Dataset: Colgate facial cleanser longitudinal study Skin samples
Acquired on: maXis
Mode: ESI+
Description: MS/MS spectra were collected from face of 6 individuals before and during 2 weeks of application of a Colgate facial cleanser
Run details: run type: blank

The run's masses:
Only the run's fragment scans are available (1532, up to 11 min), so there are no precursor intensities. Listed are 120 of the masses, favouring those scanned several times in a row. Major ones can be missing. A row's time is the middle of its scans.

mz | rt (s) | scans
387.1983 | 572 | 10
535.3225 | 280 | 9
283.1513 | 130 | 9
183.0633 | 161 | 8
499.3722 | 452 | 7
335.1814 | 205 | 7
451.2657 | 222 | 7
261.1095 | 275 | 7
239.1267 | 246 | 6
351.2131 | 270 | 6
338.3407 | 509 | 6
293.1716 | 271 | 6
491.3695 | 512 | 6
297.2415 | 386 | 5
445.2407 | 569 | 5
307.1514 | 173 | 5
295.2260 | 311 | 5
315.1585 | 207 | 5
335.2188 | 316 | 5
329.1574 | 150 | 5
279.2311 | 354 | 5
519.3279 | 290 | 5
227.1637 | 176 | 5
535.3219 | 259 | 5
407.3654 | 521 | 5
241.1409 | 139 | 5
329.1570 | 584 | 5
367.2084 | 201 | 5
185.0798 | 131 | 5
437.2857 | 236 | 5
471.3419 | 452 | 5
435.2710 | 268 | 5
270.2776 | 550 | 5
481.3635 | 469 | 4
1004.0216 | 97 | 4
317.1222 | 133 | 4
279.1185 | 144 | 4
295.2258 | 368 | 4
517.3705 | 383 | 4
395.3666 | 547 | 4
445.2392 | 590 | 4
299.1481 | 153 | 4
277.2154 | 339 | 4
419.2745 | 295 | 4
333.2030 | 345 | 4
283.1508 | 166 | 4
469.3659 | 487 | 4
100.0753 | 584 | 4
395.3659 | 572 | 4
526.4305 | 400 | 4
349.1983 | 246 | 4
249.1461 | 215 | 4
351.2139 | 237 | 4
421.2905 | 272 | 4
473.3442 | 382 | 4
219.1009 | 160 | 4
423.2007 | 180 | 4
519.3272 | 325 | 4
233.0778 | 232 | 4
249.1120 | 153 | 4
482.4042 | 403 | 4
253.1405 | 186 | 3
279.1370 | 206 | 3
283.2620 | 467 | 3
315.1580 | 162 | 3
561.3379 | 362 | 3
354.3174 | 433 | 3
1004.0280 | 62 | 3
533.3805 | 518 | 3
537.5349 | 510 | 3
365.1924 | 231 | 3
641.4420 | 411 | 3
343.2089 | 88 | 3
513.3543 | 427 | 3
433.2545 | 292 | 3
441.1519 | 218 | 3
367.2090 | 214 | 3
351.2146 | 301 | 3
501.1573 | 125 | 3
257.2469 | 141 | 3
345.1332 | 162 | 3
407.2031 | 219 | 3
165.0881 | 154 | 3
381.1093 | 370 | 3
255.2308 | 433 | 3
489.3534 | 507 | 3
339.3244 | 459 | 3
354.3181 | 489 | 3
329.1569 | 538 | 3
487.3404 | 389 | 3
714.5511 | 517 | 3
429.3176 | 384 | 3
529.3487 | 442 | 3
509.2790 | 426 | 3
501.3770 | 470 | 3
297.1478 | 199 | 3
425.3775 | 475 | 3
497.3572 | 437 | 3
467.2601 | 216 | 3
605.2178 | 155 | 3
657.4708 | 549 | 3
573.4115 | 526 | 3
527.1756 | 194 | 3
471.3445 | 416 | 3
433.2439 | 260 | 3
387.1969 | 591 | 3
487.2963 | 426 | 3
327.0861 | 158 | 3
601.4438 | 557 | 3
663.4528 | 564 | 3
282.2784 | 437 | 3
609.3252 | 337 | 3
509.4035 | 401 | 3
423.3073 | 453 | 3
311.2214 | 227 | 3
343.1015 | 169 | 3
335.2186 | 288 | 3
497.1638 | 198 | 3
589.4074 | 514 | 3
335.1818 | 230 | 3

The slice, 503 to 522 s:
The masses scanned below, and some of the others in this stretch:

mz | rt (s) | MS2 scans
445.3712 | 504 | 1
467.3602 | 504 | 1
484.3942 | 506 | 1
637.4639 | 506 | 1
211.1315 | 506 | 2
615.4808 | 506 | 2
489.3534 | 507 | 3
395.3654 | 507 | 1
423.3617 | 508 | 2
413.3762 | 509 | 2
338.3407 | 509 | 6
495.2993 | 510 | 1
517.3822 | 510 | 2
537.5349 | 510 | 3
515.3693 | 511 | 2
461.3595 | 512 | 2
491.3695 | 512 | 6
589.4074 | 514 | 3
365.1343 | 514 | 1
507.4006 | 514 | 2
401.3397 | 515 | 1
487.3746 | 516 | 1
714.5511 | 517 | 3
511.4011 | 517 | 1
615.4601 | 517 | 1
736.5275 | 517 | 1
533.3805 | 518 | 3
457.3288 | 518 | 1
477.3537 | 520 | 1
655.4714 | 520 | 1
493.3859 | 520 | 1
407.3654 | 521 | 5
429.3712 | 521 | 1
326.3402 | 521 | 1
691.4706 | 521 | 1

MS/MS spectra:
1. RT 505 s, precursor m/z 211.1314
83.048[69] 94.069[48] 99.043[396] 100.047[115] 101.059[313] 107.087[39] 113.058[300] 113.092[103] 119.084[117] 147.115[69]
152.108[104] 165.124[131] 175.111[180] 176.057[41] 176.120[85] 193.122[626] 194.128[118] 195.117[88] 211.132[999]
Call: Tentative composition C12H19O3+. Confidence 0.81.
Peak assignments: 211.132 precursor | 193.122 C12H17O2+ (loss of H2O) | 175.111 C12H15O+ (loss of 2 H2O) | 101.059 C5H9O2+ (loss of C7H10O) | 99.043 C5H7O2+ (loss of C7H12O) | 83.048 C5H7O+ (loss of C7H12O2)

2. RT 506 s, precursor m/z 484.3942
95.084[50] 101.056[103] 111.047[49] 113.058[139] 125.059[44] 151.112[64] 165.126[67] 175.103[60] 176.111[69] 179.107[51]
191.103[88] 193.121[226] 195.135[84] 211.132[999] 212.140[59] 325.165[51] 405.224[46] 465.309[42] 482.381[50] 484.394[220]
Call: Tentative composition C28H54NO5+. This scan alone may not settle the call. Confidence 0.71.
Peak assignments: 484.394 precursor | 211.132 C12H19O3+ | 193.121 C12H17O2+ | 179.107 C11H15O2+ | 165.126 C11H17O+ | 151.112 C10H15O+ | 125.059 C7H9O2+

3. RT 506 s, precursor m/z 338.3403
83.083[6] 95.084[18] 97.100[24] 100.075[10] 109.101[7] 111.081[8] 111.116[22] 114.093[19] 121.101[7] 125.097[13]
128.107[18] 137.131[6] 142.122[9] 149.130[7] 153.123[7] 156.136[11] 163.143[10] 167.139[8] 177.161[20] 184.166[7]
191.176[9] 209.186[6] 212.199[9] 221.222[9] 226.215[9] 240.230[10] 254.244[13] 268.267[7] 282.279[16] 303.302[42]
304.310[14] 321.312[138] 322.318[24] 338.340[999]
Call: The ion is C22H44NO+.

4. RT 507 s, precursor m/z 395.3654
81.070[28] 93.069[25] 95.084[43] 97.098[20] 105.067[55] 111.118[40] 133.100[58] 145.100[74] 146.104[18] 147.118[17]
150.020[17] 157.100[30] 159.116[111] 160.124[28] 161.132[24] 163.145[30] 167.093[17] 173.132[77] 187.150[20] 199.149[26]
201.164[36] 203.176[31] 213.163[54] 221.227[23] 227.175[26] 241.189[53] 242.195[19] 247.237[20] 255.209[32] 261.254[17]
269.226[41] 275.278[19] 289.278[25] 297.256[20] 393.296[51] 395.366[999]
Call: Tentative composition C29H47+. Confidence 0.84.
Peak assignments: 395.366 precursor | 297.256 C22H33+ (loss of C7H14) | 269.226 C20H29+ (loss of C9H18) | 255.209 C19H27+ (loss of C10H20) | 221.227 C16H29+ (loss of C13H18) | 213.163 C16H21+ (loss of C13H26) | 201.164 C15H21+ (loss of C14H26) | 199.149 C15H19+ (loss of C14H28) | 173.132 C13H17+ | 161.132 C12H17+ | 159.116 C12H15+ | 157.100 C12H13+ | 145.100 C11H13+ | 133.100 C10H13+ | 111.118 C8H15+ | 93.069 C7H9+ | 81.070 C6H9+

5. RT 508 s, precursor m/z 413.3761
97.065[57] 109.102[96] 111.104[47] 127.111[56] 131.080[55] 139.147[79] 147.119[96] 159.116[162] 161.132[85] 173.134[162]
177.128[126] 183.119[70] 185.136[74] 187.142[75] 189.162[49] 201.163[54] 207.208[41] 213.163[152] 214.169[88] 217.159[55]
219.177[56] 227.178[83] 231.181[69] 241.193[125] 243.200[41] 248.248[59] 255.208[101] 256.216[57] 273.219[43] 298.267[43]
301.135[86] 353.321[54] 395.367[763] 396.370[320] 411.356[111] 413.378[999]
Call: The ion is C29H49O+. Confidence 1.00. Likely class: Steroids and steroid derivatives.
Peak assignments: 413.378 precursor | 395.367 C29H47+ (loss of H2O) | 353.321 C26H41+ (loss of C3H8O) | 273.219 C19H29O+ (loss of C10H20) | 227.178 C17H23+ (loss of C12H26O) | 217.159 C15H21O+ (loss of C14H28) | 213.163 C16H21+ | 201.163 C15H21+ | 177.128 C12H17O+ | 161.132 C12H17+ | 159.116 C12H15+ | 139.147 C10H19+ | 127.111 C8H15O+ | 109.102 C8H13+ | 97.065 C6H9O+

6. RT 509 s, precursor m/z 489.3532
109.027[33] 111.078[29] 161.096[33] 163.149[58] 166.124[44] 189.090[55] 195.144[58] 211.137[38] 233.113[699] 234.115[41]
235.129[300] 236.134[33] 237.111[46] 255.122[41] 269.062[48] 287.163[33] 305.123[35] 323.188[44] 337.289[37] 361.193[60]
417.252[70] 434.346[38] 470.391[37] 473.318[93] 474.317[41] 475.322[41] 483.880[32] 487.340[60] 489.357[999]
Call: Tentative composition C30H49O5+. This scan alone may not settle the call.

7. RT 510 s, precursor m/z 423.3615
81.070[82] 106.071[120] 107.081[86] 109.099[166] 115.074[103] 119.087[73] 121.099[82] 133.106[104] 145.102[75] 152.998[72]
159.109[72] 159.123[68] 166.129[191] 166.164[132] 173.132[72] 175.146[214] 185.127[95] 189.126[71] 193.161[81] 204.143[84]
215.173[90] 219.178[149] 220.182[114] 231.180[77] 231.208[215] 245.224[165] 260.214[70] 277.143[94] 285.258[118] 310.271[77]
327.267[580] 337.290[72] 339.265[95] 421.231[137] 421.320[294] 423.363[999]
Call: Tentative composition C30H47O+.

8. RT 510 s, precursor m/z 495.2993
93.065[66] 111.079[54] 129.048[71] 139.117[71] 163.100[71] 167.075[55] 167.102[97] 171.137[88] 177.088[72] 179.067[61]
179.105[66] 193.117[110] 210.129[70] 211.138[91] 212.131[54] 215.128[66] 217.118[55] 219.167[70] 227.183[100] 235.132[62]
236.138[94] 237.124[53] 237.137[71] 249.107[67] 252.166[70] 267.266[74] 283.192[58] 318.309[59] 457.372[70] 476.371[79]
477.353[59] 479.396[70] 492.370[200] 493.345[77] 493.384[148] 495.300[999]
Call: The ion is C29H45NaO3P+. Another ion of the same compound would help confirm this.

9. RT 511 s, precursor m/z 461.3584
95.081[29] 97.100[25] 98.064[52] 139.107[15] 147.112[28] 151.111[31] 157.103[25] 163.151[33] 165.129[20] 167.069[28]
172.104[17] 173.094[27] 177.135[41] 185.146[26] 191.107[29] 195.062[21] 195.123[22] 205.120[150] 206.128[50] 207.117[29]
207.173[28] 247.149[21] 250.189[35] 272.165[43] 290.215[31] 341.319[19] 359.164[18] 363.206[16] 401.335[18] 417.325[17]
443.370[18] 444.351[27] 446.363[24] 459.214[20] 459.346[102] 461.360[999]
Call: Small ions: 147.112 C6H15N2O2+, 97.100 C7H13+.

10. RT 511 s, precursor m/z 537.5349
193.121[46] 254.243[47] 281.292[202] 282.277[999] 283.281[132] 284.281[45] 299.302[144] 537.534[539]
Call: Tentatively N-[2-(hexadecanoylamino)ethyl]hexadecanamide, CCCCCCCCCCCCCCCC(=O)NCCNC(=O)CCCCCCCCCCCCCCC or a related isomer (C34H68N2O2, [M+H]+). Confidence 0.59. Likely class: Fatty Acyls. This scan alone may not settle the call.
Peak assignments: 537.534 precursor | 282.277 C18H36NO+ | 193.121 C12H17O2+

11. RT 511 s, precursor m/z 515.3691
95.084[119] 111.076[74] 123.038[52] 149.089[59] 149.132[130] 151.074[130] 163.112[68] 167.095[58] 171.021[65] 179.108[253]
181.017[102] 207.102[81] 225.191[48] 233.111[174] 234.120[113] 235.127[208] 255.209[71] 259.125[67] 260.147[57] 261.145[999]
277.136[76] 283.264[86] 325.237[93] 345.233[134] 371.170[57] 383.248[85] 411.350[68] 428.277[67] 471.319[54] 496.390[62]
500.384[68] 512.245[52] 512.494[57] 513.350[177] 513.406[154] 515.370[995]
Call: Tentative composition C30H52NaO5+. Another ion of the same compound would help confirm this. Confidence 0.53.
Peak assignments: 515.370 precursor | 325.237 C19H33O4+ (loss of C11H19NaO) | 283.264 C18H35O2+ | 261.145 C14H22NaO3+ | 207.102 C12H15O3+ | 179.108 C11H15O2+ | 163.112 C11H15O+ | 151.074 C9H11O2+ | 149.132 C11H17+ | 95.084 C7H11+

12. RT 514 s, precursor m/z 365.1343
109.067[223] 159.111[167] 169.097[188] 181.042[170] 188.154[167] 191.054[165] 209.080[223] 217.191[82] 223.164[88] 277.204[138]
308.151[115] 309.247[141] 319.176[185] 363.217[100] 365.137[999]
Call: Tentative composition C20H22NaO5+. Another ion of the same compound would help confirm this.

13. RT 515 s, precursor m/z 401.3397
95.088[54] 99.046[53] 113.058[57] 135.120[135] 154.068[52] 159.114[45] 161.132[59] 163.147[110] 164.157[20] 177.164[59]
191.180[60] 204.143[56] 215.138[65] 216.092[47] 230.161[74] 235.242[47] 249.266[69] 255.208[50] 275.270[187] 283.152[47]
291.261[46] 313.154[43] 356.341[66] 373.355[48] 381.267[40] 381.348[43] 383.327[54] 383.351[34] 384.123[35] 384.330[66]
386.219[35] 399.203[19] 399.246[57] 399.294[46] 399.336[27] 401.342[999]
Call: The ion is C27H45O2+.

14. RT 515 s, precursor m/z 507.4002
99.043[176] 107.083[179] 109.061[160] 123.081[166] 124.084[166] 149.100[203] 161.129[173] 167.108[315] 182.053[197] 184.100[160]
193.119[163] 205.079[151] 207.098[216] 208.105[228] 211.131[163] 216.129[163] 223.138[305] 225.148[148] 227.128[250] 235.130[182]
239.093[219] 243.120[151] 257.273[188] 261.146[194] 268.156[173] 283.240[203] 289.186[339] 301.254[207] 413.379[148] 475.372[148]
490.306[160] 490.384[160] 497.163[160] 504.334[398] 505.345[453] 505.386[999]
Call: Mass differences fit CH4O to 475.372. Small ions: 123.081 C8H11O+.

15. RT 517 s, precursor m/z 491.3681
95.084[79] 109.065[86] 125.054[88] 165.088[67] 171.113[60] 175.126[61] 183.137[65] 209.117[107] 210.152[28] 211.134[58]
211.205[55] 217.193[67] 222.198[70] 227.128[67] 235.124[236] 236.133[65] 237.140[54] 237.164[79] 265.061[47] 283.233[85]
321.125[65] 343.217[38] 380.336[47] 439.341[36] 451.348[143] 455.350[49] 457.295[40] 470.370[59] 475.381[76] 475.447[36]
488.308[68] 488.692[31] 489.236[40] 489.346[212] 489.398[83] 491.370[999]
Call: Tentative composition C30H51O5+. This scan alone may not settle the call.

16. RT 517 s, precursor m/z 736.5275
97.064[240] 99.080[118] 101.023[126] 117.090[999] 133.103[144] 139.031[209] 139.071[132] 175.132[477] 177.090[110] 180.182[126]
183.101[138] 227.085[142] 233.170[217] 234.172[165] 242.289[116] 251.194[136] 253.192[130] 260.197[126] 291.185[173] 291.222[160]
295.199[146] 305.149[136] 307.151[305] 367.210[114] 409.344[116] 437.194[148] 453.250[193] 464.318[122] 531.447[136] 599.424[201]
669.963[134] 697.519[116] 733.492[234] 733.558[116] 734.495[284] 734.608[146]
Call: A weak lead: HexCer 34:2;O3, C40H75NO9, [M+Na]+. Another ion of the same compound would help confirm this. Confidence 0.68.
Peak assignments: 464.318 C23H46NO8+ | 409.344 C27H46NaO+ | 260.197 C15H27NNaO+ | 227.085 C18H11+ | 183.101 C10H15O3+ | 177.090 C11H13O2+ | 175.132 C9H19O3+ | 117.090 C6H13O2+ | 101.023 C4H5O3+ | 99.080 C6H11O+ | 97.064 C6H9O+

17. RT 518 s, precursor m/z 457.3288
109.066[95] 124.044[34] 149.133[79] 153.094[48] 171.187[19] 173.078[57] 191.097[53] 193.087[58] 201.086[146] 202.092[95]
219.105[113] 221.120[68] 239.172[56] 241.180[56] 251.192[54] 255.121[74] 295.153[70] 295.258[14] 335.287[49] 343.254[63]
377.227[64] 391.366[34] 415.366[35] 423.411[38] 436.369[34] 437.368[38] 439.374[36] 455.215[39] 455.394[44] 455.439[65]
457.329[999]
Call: Small ions: 149.133 C11H17+, 109.066 C7H9O+.

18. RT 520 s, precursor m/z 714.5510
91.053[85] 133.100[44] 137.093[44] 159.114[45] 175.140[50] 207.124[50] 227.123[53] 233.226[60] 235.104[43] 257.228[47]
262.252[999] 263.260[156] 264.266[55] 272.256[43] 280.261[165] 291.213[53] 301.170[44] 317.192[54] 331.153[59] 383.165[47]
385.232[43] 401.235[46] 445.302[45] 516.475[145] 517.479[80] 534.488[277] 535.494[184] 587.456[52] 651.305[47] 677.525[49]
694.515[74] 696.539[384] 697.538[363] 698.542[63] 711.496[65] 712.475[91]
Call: Comes out with scan 16, and together they fit one molecule, C40H75NO9, as [M+Na]+ there and [M+H]+ here. A weak lead: HexCer 34:2;O3, C40H75NO9, [M+H]+. Confidence 0.57.
Peak assignments: 696.539 C40H74NO8+ (loss of H2O) | 587.456 C33H63O8+ (loss of C7H13NO) | 534.488 C34H64NO3+ (loss of C6H12O6) | 516.475 C34H62NO2+ (loss of C6H14O7) | 331.153 C19H23O5+ | 317.192 C23H25O+ | 280.261 C18H34NO+ | 272.256 C16H34NO2+ | 262.252 C18H32N+ | 257.228 C19H29+ | 233.226 C17H29+ | 207.124 C9H19O5+ | 133.100 C10H13+ | 91.053 C7H7+

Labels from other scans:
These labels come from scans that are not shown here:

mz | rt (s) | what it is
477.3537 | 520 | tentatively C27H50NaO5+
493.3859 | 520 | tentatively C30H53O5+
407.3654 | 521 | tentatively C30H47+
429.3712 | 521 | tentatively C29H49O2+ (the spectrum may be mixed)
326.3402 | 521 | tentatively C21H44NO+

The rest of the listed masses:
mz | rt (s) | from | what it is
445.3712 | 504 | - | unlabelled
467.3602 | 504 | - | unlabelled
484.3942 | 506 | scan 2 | tentatively C28H54NO5+
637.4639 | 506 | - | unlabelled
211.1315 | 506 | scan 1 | tentatively C12H19O3+
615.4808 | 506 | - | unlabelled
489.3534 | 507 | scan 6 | tentatively C30H49O5+
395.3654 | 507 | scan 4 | tentatively C29H47+
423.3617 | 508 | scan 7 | tentatively C30H47O+
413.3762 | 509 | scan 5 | C29H49O+
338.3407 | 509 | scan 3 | probably C22H44NO+
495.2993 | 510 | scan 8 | probably C29H45NaO3P+
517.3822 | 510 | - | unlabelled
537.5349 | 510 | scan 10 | tentatively N-[2-(hexadecanoylamino)ethyl]hexadecanamide or an isomer, C34H68N2O2 [M+H]+, usually a lab contaminant
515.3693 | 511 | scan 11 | tentatively C30H52NaO5+
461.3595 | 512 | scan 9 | unlabelled
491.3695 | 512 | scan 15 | tentatively C30H51O5+
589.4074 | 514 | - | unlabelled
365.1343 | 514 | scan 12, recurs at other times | tentatively C20H22NaO5+ (perhaps background, or a peak's tail)
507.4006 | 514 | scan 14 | unlabelled
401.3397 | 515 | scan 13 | probably C27H45O2+
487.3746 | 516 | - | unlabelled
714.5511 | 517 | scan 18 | tentatively HexCer 34:2;O3, C40H75NO9 [M+H]+
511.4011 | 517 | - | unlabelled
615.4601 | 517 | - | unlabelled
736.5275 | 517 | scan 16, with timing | probably [M+Na]+ of the molecule that gives 714.5511 (tentatively HexCer 34:2;O3)
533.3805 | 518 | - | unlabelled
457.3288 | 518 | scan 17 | unlabelled
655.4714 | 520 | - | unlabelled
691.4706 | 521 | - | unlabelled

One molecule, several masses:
- At 517 s, 2 masses probably come from one molecule, tentatively HexCer 34:2;O3 (C40H75NO9): 714.5511 [M+H]+ and 736.5275 [M+Na]+.